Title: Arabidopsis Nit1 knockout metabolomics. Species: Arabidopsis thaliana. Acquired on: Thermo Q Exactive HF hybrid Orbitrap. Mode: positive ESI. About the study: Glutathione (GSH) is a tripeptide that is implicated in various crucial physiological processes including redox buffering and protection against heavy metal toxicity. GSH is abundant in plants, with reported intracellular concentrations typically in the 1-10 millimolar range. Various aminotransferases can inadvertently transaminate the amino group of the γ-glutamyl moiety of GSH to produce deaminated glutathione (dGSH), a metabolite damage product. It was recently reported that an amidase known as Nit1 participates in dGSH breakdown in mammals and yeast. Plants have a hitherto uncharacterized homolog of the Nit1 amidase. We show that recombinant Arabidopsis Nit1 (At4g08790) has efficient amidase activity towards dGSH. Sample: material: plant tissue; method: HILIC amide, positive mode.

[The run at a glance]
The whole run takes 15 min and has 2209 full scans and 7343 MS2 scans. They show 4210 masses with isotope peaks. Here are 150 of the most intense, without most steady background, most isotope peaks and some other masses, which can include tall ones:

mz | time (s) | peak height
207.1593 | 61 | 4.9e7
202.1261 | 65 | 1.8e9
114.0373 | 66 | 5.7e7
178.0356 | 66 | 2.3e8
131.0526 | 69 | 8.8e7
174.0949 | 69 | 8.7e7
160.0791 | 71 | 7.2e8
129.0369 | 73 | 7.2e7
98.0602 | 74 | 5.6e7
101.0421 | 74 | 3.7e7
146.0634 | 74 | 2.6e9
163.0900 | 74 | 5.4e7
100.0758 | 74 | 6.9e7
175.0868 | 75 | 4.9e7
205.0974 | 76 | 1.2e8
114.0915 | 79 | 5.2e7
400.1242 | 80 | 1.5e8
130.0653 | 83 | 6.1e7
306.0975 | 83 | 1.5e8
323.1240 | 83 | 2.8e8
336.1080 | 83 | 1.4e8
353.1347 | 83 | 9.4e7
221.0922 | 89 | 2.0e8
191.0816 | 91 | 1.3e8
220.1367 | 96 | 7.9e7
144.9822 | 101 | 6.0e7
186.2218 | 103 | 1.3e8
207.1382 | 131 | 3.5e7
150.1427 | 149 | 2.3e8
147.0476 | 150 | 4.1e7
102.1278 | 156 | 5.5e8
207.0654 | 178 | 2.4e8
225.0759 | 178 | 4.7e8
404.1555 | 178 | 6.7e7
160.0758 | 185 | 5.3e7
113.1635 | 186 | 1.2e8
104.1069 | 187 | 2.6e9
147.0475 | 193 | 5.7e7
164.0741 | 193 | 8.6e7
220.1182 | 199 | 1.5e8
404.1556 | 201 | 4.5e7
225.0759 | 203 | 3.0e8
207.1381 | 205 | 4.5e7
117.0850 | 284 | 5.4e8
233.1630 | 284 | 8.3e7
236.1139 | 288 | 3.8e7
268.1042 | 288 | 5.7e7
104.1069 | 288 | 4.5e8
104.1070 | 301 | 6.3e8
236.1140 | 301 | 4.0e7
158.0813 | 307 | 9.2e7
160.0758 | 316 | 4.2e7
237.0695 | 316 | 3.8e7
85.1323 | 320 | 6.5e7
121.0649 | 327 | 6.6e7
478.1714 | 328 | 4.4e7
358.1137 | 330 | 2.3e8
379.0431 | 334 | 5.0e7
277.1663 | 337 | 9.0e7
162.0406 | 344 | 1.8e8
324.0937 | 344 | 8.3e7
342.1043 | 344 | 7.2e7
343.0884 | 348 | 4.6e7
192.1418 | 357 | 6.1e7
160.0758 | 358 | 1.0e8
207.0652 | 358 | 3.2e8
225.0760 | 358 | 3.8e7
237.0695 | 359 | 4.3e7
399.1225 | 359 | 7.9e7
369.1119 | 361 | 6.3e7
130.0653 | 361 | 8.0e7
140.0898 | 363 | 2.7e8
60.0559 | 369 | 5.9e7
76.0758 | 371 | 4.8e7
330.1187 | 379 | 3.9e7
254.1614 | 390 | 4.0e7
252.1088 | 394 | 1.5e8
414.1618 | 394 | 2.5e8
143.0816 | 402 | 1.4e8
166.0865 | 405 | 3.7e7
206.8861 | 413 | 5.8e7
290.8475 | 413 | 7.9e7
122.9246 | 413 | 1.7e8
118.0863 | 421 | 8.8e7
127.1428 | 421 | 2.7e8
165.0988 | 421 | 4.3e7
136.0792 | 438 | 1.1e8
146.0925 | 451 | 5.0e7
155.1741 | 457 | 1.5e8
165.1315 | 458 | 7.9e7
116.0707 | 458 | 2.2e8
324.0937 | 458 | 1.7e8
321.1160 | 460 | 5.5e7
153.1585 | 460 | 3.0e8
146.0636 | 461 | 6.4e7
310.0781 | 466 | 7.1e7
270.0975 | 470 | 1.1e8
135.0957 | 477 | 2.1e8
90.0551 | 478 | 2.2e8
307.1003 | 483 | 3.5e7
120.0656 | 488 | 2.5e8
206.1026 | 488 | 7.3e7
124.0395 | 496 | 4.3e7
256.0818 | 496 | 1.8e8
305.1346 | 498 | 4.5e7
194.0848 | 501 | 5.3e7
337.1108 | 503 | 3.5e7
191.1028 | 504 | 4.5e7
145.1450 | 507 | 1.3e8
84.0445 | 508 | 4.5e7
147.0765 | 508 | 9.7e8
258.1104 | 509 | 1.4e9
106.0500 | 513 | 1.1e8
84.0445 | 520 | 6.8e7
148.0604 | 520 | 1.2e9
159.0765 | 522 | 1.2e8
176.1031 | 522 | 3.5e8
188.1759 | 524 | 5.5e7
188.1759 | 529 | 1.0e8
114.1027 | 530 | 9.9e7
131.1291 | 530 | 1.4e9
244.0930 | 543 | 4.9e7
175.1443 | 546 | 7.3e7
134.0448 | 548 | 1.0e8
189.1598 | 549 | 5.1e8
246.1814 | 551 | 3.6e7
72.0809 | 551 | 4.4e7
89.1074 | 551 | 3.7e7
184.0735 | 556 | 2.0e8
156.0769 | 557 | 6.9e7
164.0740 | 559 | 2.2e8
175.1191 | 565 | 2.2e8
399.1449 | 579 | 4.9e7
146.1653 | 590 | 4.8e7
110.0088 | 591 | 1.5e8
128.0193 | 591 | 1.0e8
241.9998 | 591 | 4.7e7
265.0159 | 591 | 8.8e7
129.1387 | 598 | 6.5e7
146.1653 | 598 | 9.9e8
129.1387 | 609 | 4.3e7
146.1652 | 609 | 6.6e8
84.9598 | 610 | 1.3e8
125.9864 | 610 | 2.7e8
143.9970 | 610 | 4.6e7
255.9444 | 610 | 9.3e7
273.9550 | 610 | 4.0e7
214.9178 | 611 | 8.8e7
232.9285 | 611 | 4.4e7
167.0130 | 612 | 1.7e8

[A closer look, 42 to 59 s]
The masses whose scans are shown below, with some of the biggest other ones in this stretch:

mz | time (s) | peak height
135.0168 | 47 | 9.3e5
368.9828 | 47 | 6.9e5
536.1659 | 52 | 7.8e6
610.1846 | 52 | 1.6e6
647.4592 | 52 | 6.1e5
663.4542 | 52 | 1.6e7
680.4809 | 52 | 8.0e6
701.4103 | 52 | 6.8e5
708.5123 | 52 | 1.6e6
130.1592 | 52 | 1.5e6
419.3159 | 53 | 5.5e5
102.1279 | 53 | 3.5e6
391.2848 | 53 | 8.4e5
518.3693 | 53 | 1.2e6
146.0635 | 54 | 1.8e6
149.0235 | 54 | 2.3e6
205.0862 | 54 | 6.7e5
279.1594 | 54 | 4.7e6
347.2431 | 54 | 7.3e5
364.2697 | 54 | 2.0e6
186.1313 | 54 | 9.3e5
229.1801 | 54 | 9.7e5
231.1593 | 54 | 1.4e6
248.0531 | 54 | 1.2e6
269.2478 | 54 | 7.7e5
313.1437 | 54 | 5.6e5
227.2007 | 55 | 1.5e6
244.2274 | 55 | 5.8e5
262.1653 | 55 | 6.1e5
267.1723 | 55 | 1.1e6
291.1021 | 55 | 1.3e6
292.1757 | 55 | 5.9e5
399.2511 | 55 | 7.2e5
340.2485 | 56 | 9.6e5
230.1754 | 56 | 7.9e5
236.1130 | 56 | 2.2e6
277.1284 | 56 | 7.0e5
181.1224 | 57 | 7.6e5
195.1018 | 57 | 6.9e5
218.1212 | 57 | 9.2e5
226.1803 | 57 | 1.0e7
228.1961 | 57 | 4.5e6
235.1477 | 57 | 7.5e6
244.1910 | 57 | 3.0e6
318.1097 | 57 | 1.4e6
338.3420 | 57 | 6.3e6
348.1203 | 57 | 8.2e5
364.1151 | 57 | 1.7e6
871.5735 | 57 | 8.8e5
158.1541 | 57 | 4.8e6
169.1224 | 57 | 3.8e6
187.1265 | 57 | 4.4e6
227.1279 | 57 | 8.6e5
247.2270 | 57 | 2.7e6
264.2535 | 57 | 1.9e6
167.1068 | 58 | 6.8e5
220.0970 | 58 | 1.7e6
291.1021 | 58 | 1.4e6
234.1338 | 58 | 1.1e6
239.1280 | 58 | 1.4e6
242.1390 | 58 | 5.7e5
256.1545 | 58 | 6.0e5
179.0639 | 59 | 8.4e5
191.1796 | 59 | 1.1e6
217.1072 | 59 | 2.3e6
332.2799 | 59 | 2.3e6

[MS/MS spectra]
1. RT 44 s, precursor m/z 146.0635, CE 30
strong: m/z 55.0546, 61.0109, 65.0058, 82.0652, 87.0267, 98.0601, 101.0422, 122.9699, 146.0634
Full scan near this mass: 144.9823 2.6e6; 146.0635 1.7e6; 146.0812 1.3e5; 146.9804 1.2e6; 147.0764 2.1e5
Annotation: Assigned ions: 101.0422 C5H9S+, 98.0601 C5H8NO+, 87.0267 C4H7S+, 82.0652 C5H8N+, 61.0109 C2H5S+, 55.0546 C4H7+. The ion is C6H12NOS+.

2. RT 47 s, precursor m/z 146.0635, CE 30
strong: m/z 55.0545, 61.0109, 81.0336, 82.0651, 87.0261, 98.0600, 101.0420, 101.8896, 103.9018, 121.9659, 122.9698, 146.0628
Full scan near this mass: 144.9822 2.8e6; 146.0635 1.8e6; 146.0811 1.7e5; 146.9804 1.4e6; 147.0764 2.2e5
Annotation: Assigned product ions: 101.0420 C5H9S+, 98.0600 C5H8NO+, 87.0261 C4H7S+, 82.0651 C5H8N+, 61.0109 C2H5S+, 55.0545 C4H7+. The ion is C6H12NOS+.

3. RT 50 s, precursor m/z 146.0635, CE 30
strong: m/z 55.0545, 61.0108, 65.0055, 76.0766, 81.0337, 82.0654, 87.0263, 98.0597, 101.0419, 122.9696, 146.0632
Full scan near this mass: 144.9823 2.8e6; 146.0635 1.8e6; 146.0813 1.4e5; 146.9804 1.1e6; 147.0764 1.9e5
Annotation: Assigned ions: 101.0419 C5H9S+, 98.0597 C5H8NO+, 87.0263 C4H7S+, 82.0654 C5H8N+, 61.0108 C2H5S+, 55.0545 C4H7+. The ion is C6H12NOS+.

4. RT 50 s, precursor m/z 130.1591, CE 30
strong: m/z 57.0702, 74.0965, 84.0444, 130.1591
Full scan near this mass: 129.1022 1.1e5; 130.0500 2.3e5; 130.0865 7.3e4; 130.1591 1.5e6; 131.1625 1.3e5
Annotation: Peaks explained: 74.0965 C4H12N+, 57.0702 C4H9+. The ion is C8H20N+. Likely class: Organonitrogen compounds.

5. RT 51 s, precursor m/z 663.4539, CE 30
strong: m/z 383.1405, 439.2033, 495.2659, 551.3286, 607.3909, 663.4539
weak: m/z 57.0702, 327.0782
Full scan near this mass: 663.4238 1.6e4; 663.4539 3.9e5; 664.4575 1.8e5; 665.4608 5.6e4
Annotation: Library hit: Tris(2,4-di-tert-butylphenyl)phosphate; C42H63O4P; [M+H]+; CC(C)(C)c1ccc(OP(=O)(Oc2ccc(C(C)(C)C)cc2C(C)(C)C)Oc2ccc(C(C)(C)C)cc2C(C)(C)C)c(C(C)(C)C)c1. Stereochemistry is not determined.

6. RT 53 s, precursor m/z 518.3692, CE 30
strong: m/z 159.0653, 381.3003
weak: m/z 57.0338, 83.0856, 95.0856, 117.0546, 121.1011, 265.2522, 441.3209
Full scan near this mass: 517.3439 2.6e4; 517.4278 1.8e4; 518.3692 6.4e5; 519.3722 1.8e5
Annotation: The ion is C27H52NO8+.

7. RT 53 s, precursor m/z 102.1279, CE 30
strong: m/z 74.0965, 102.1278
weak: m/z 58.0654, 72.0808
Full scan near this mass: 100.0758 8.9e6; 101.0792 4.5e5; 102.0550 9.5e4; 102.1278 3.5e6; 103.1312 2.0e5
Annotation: Assigned ions: 74.0965 C4H12N+, 72.0808 C4H10N+, 58.0654 C3H8N+. C6H16N+; most likely C6H15N as [M+H]+. No structure assigned. Likely class: Organonitrogen compounds.
Chance of each structure for C6H15N [M+H]+: Triethylamine, CCN(CC)CC: 45%; none of these: 55%

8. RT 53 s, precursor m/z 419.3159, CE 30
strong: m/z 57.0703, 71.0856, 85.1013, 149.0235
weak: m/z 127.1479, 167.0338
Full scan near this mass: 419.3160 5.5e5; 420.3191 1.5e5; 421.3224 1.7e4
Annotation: Peaks explained: 149.0235 C8H5O3+, 85.1013 C6H13+, 71.0856 C5H11+. The ion is best explained as C26H43O4+.

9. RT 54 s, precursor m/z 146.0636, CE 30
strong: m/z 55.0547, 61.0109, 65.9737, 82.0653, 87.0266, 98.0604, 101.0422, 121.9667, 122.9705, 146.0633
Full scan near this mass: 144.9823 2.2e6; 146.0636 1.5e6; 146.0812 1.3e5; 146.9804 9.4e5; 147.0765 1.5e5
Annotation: The ion is C6H12NOS+.

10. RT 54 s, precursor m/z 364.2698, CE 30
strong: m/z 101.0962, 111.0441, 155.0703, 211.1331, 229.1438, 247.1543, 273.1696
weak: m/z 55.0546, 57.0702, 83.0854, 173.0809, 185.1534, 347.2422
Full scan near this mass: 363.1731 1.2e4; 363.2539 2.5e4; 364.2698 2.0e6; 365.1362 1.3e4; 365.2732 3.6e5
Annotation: C18H38NO6+; most likely C18H34O6 as [M+NH4]+. No structure assigned.

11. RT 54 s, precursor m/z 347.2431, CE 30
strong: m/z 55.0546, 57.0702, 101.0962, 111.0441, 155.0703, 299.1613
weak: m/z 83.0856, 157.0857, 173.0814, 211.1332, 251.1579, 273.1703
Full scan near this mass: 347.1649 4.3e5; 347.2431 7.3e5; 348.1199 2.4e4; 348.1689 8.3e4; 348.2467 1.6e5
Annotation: Elutes with scan 10, and together they fit one molecule, C18H34O6, as [M+NH4]+ there and [M+H]+ here. Assigned product ions: 155.0703 C8H11O3+, 111.0441 C6H7O2+, 101.0962 C6H13O+, 83.0856 C6H11+, 57.0702 C4H9+, 55.0546 C4H7+. [M+H]+ of C18H34O6; best candidate, uncertain: bis(2-butoxyethyl) hexanedioate, CCCCOCCOC(=O)CCCCC(=O)OCCOCCCC.
Chance of each structure for C18H34O6 [M+H]+: bis(2-butoxyethyl) hexanedioate, CCCCOCCOC(=O)CCCCC(=O)OCCOCCCC: 54%; bis(2-butan-2-yloxyethyl) hexanedioate, CCC(C)OCCOC(=O)CCCCC(=O)OCCOC(C)CC: 4%; 6-O-[2-(2-butoxyethoxy)ethyl] 1-O-butyl hexanedioate, CCCCOCCOCCOC(=O)CCCCC(=O)OCCCC: 3%; none of these: 39%

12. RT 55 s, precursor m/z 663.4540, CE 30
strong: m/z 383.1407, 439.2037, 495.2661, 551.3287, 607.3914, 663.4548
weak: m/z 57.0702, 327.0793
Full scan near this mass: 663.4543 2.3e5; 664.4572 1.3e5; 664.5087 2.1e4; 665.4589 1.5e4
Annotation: Putatively Tris(2,4-di-tert-butylphenyl)phosphate (C42H63O4P, [M+H]+): CC(C)(C)c1ccc(OP(=O)(Oc2ccc(C(C)(C)C)cc2C(C)(C)C)Oc2ccc(C(C)(C)C)cc2C(C)(C)C)c(C(C)(C)C)c1 A positional isomer or stereoisomer could give the same spectrum. Class: Organic acids and derivatives > Organic phosphoric acids and derivatives.

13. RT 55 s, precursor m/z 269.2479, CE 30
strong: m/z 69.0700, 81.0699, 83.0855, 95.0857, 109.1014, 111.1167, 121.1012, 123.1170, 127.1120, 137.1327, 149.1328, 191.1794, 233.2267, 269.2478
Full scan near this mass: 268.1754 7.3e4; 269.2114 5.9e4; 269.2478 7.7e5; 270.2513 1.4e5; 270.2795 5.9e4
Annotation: C17H33O2+; most likely C17H32O2 as [M+H]+. No structure assigned.
Chance of each structure for C17H32O2 [M+H]+: CC(O)CC1C(C)(O)CCC2C(C)(C)CCCC21C: 16%; none of these: 84%

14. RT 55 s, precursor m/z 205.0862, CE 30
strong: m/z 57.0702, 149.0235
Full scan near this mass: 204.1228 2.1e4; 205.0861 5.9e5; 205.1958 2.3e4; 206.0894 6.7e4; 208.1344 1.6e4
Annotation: The ion is C12H13O3+.

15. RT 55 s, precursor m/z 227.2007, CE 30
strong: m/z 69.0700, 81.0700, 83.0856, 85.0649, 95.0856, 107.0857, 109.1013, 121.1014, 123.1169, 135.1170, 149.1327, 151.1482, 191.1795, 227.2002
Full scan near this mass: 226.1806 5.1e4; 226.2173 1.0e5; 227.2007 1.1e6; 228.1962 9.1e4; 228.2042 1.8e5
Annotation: The ion is C14H27O2+.

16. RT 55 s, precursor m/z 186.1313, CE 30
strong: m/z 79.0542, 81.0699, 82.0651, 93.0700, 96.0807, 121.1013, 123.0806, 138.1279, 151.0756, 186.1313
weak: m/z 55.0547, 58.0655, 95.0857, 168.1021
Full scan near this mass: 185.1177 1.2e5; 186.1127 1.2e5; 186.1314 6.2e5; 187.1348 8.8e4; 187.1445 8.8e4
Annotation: Mass differences fit CH4S to 138.1279. Peaks explained: 138.1279 C9H16N+, 121.1013 C9H13+, 93.0700 C7H9+, 79.0542 C6H7+. C10H20NS+; most likely C10H19NS as [M+H]+. No structure assigned.
Chance of each structure for C10H19NS [M+H]+: 9-Methylthiononanenitrile, CSCCCCCCCCC#N: 21%; none of these: 79%

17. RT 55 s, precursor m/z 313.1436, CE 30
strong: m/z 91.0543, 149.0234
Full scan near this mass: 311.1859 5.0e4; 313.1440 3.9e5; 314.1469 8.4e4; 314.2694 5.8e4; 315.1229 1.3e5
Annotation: Benzyl butyl phthalate, CCCCOC(=O)c1ccccc1C(=O)OCc1ccccc1 or a close isomer (C19H20O4, [M+H]+). Likely class: Benzene and substituted derivatives.

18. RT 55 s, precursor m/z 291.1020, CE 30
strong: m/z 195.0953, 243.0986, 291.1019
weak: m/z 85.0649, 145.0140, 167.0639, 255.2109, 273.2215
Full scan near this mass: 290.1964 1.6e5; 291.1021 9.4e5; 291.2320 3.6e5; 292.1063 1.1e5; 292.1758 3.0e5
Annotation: Mass differences fit CH4S to 243.0986. Fragments with one fitting formula: 85.0649 C5H9O+. Formula: undetermined. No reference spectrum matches.

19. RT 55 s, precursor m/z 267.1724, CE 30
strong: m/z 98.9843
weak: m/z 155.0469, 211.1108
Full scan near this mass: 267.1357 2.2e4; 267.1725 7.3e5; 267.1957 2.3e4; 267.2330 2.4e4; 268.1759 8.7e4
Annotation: C12H27O4P, seen as [M+H]+; assigned to Tributyl phosphate, CCCCOP(=O)(OCCCC)OCCCC.
Chance of each structure for C12H27O4P [M+H]+: Tributyl phosphate, CCCCOP(=O)(OCCCC)OCCCC: 91%; none of these: 9%

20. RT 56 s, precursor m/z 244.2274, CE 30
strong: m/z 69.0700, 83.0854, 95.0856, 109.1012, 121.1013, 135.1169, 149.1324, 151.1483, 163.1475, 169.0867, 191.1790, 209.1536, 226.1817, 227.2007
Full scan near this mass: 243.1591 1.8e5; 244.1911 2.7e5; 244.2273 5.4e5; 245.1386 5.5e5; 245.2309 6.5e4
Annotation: Mass differences fit NH3 to 227.2007. Fragment formulas: 227.2007 C14H27O2+, 191.1790 C14H23+. C14H30NO2+; most likely C14H26O2 as [M+NH4]+. No structure assigned.

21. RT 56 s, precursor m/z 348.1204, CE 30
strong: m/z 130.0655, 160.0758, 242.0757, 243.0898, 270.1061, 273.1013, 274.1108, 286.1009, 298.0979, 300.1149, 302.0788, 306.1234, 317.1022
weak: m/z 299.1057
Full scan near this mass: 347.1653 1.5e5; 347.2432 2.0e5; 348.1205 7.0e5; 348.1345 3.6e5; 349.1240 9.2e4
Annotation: Mass differences fit C2H6O to 302.0788. Fragments with one fitting formula: 130.0655 C9H8N+. Possible markers: 130.0655 (indole methylene). Formula candidates: C17H22N3OS2+ 0.71. If right, neutral C17H21N3OS2, [M+H]+. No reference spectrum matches.

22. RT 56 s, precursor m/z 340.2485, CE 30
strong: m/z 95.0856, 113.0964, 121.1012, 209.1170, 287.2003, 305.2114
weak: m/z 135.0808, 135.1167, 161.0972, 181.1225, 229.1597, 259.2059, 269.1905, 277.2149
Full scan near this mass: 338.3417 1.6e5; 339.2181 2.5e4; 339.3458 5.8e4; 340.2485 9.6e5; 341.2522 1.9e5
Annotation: C19H34NO4+; most likely C19H30O4 as [M+NH4]+. No structure assigned.

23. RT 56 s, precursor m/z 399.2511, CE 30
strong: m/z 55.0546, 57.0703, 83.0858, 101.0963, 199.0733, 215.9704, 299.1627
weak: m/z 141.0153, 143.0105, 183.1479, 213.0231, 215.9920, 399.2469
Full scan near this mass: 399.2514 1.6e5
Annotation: C18H39O7P, seen as [M+H]+; assigned to Tri(butoxyethyl)phosphate, CCCCOCCOP(=O)(OCCOCCCC)OCCOCCCC. Likely class: Organic phosphoric acids and derivatives.
Chance of each structure for C18H39O7P [M+H]+: Tri(butoxyethyl)phosphate, CCCCOCCOP(=O)(OCCOCCCC)OCCOCCCC: 95%; none of these: 5%

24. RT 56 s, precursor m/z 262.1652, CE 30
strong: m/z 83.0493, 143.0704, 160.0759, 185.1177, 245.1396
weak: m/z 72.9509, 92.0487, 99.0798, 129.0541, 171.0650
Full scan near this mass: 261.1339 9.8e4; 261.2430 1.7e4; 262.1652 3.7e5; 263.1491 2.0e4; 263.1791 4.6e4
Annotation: Fragment formulas: 185.1177 C10H17O3+, 160.0759 C10H10NO+, 83.0493 C5H7O+. The ion is C12H24NO5+.

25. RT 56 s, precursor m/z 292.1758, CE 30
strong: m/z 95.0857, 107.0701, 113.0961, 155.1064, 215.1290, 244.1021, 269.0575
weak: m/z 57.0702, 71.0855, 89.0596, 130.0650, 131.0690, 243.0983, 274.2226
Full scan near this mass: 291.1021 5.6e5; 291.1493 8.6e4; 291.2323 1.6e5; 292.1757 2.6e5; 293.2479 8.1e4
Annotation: C13H26NO6+; most likely C13H22O6 as [M+NH4]+. No structure assigned. Likely class: Carboxylic acids and derivatives. A better scan would help confirm this.

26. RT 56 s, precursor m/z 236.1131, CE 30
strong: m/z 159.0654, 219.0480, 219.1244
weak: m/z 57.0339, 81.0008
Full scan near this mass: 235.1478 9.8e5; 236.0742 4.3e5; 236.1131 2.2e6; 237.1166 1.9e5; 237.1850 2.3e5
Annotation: Likely triacetin, CC(=O)OCC(COC(C)=O)OC(C)=O (C9H14O6, [M+NH4]+). A better scan would help confirm this.
Chance of each structure for C9H14O6 [M+NH4]+: triacetin, CC(=O)OCC(COC(C)=O)OC(C)=O: 78%; 1,1-diacetyloxypropan-2-yl acetate, CC(=O)OC(C)C(OC(C)=O)OC(C)=O: 4%; none of these: 18%

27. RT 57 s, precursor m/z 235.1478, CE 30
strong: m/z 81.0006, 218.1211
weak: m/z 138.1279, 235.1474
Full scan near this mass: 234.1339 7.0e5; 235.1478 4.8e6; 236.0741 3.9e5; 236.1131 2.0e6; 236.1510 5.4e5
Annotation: Mass differences fit NH3 to 218.1211. Peaks explained: 218.1211 C10H20NO2S+, 81.0006 CH5O2S+. [M+NH4]+ of C10H19NO2S; best candidate, uncertain: 9-methylsulfonylnonanenitrile, CS(=O)(=O)CCCCCCCCC#N. Likely class: Sulfonyls.
Chance of each structure for C10H19NO2S [M+NH4]+: 9-methylsulfonylnonanenitrile, CS(=O)(=O)CCCCCCCCC#N: 68%; none of these: 32%

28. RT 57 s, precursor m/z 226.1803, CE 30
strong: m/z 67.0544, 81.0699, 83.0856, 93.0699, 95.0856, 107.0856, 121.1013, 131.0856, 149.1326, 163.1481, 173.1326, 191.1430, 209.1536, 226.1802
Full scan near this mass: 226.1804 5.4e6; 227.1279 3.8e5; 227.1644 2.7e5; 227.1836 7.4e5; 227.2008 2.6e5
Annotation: The ion is C13H24NO2+.

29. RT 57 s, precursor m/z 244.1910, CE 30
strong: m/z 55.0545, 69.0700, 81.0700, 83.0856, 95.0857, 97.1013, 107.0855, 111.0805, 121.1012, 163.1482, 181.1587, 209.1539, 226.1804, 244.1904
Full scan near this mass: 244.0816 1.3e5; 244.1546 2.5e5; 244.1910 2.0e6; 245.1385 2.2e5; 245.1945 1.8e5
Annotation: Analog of Brassylic acid (O=C(O)CCCCCCCCCCCC(=O)O); mass difference -0.9840, +HN -O. That gives C13H25NO3 ([M+H]+). Reads as O replaced by NH (such as acid to amide). The scaffold is a hypothesis.

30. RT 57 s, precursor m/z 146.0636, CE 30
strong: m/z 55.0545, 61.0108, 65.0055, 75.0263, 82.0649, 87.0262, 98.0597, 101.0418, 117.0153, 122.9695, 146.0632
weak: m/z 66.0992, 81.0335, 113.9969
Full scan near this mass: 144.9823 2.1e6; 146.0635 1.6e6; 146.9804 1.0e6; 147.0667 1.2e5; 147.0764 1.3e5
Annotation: Peaks explained: 101.0418 C5H9S+, 55.0545 C4H7+. The ion is C6H12NOS+. Likely class: Sulfoxides.

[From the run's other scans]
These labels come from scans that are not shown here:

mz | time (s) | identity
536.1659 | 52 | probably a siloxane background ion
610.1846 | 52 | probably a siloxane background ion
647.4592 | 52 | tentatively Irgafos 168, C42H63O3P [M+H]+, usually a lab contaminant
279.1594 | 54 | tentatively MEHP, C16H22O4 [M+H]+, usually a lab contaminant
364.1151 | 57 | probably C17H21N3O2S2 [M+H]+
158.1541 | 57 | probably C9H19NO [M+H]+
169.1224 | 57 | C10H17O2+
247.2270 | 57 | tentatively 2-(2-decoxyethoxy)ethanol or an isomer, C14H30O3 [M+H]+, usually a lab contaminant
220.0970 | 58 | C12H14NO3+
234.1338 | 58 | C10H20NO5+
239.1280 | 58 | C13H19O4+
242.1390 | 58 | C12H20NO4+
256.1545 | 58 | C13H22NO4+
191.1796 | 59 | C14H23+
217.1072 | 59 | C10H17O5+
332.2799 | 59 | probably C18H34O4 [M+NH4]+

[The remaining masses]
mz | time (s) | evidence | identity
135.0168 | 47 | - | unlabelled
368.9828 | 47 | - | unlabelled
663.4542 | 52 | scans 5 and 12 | putatively Tris(2,4-di-tert-butylphenyl)phosphate, C42H63O4P [M+H]+, usually a lab contaminant
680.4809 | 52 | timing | probably [M+NH4]+ of the molecule that gives 663.4542 (putatively Tris(2,4-di-tert-butylphenyl)phosphate), usually a lab contaminant
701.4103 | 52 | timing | probably [M+K]+ of the molecule that gives 663.4542 (putatively Tris(2,4-di-tert-butylphenyl)phosphate), usually a lab contaminant
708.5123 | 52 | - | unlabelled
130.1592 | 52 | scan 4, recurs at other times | C8H20N+ (perhaps background, or a peak's tail)
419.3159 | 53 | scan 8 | C26H43O4+
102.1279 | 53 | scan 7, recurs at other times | probably C6H15N [M+H]+ (perhaps background, or a peak's tail)
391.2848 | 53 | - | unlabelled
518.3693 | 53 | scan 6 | C27H52NO8+
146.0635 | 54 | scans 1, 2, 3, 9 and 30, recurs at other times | C6H12NOS+ (perhaps background, or a peak's tail)
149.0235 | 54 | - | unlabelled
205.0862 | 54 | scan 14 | C12H13O3+
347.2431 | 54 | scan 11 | tentatively bis(2-butoxyethyl) hexanedioate, C18H34O6 [M+H]+, usually a lab contaminant
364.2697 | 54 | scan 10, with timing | probably [M+NH4]+ of the molecule that gives 347.2431 (tentatively bis(2-butoxyethyl) hexanedioate), usually a lab contaminant
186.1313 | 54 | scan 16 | probably C10H19NS [M+H]+
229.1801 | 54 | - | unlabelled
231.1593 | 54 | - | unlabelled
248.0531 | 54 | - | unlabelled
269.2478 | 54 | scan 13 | probably C17H32O2 [M+H]+
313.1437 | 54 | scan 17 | Benzyl butyl phthalate or an isomer, C19H20O4 [M+H]+, usually a lab contaminant
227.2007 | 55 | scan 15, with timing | probably [M+H]+ of the molecule that gives 244.2274 (C14H26O2)
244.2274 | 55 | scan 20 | probably C14H26O2 [M+NH4]+
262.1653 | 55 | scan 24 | C12H24NO5+
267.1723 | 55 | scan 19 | Tributyl phosphate, C12H27O4P [M+H]+, usually a lab contaminant
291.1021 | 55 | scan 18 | unlabelled
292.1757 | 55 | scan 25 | probably C13H22O6 [M+NH4]+
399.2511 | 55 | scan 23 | Tri(butoxyethyl)phosphate, C18H39O7P [M+H]+, usually a lab contaminant
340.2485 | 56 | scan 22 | probably C19H30O4 [M+NH4]+
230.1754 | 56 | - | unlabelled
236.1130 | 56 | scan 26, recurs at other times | likely triacetin, C9H14O6 [M+NH4]+ (perhaps background, or a peak's tail)
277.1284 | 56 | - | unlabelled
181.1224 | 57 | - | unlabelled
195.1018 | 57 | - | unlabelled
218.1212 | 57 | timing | probably [M+H]+ of the molecule that gives 235.1477 (tentatively 9-methylsulfonylnonanenitrile)
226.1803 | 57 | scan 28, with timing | probably [M+H-H2O]+ of the molecule that gives 244.1910 (C13H25NO3)
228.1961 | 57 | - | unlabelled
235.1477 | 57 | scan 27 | tentatively 9-methylsulfonylnonanenitrile, C10H19NO2S [M+NH4]+
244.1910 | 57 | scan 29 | probably C13H25NO3 [M+H]+
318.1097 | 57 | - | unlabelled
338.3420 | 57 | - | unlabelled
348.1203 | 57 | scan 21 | unlabelled
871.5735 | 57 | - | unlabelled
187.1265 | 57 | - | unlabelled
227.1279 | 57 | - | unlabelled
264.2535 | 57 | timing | probably [M+NH4]+ of the molecule that gives 247.2270 (tentatively 2-(2-decoxyethoxy)ethanol or an isomer), usually a lab contaminant
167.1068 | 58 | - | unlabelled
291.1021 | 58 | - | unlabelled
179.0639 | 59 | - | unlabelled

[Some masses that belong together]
- At 52 s, 3 masses probably come from one molecule, putatively Tris(2,4-di-tert-butylphenyl)phosphate (C42H63O4P), usually a lab contaminant: 663.4542 [M+H]+, 680.4809 [M+NH4]+ and 701.4103 [M+K]+.
- At 54 s, 2 masses probably come from one molecule, tentatively bis(2-butoxyethyl) hexanedioate (C18H34O6), usually a lab contaminant: 347.2431 [M+H]+ and 364.2697 [M+NH4]+.
- At 55 s, 2 masses probably come from one molecule, C14H26O2: 244.2274 [M+NH4]+ and 227.2007 [M+H]+.
- At 57 s, 2 masses probably come from one molecule, tentatively 9-methylsulfonylnonanenitrile (C10H19NO2S): 235.1477 [M+NH4]+ and 218.1212 [M+H]+.
- At 57 s, 2 masses probably come from one molecule, C13H25NO3: 244.1910 [M+H]+ and 226.1803 [M+H-H2O]+.
- At 57 s, 2 masses probably come from one molecule, tentatively 2-(2-decoxyethoxy)ethanol or an isomer (C14H30O3), usually a lab contaminant: 247.2270 [M+H]+ and 264.2535 [M+NH4]+.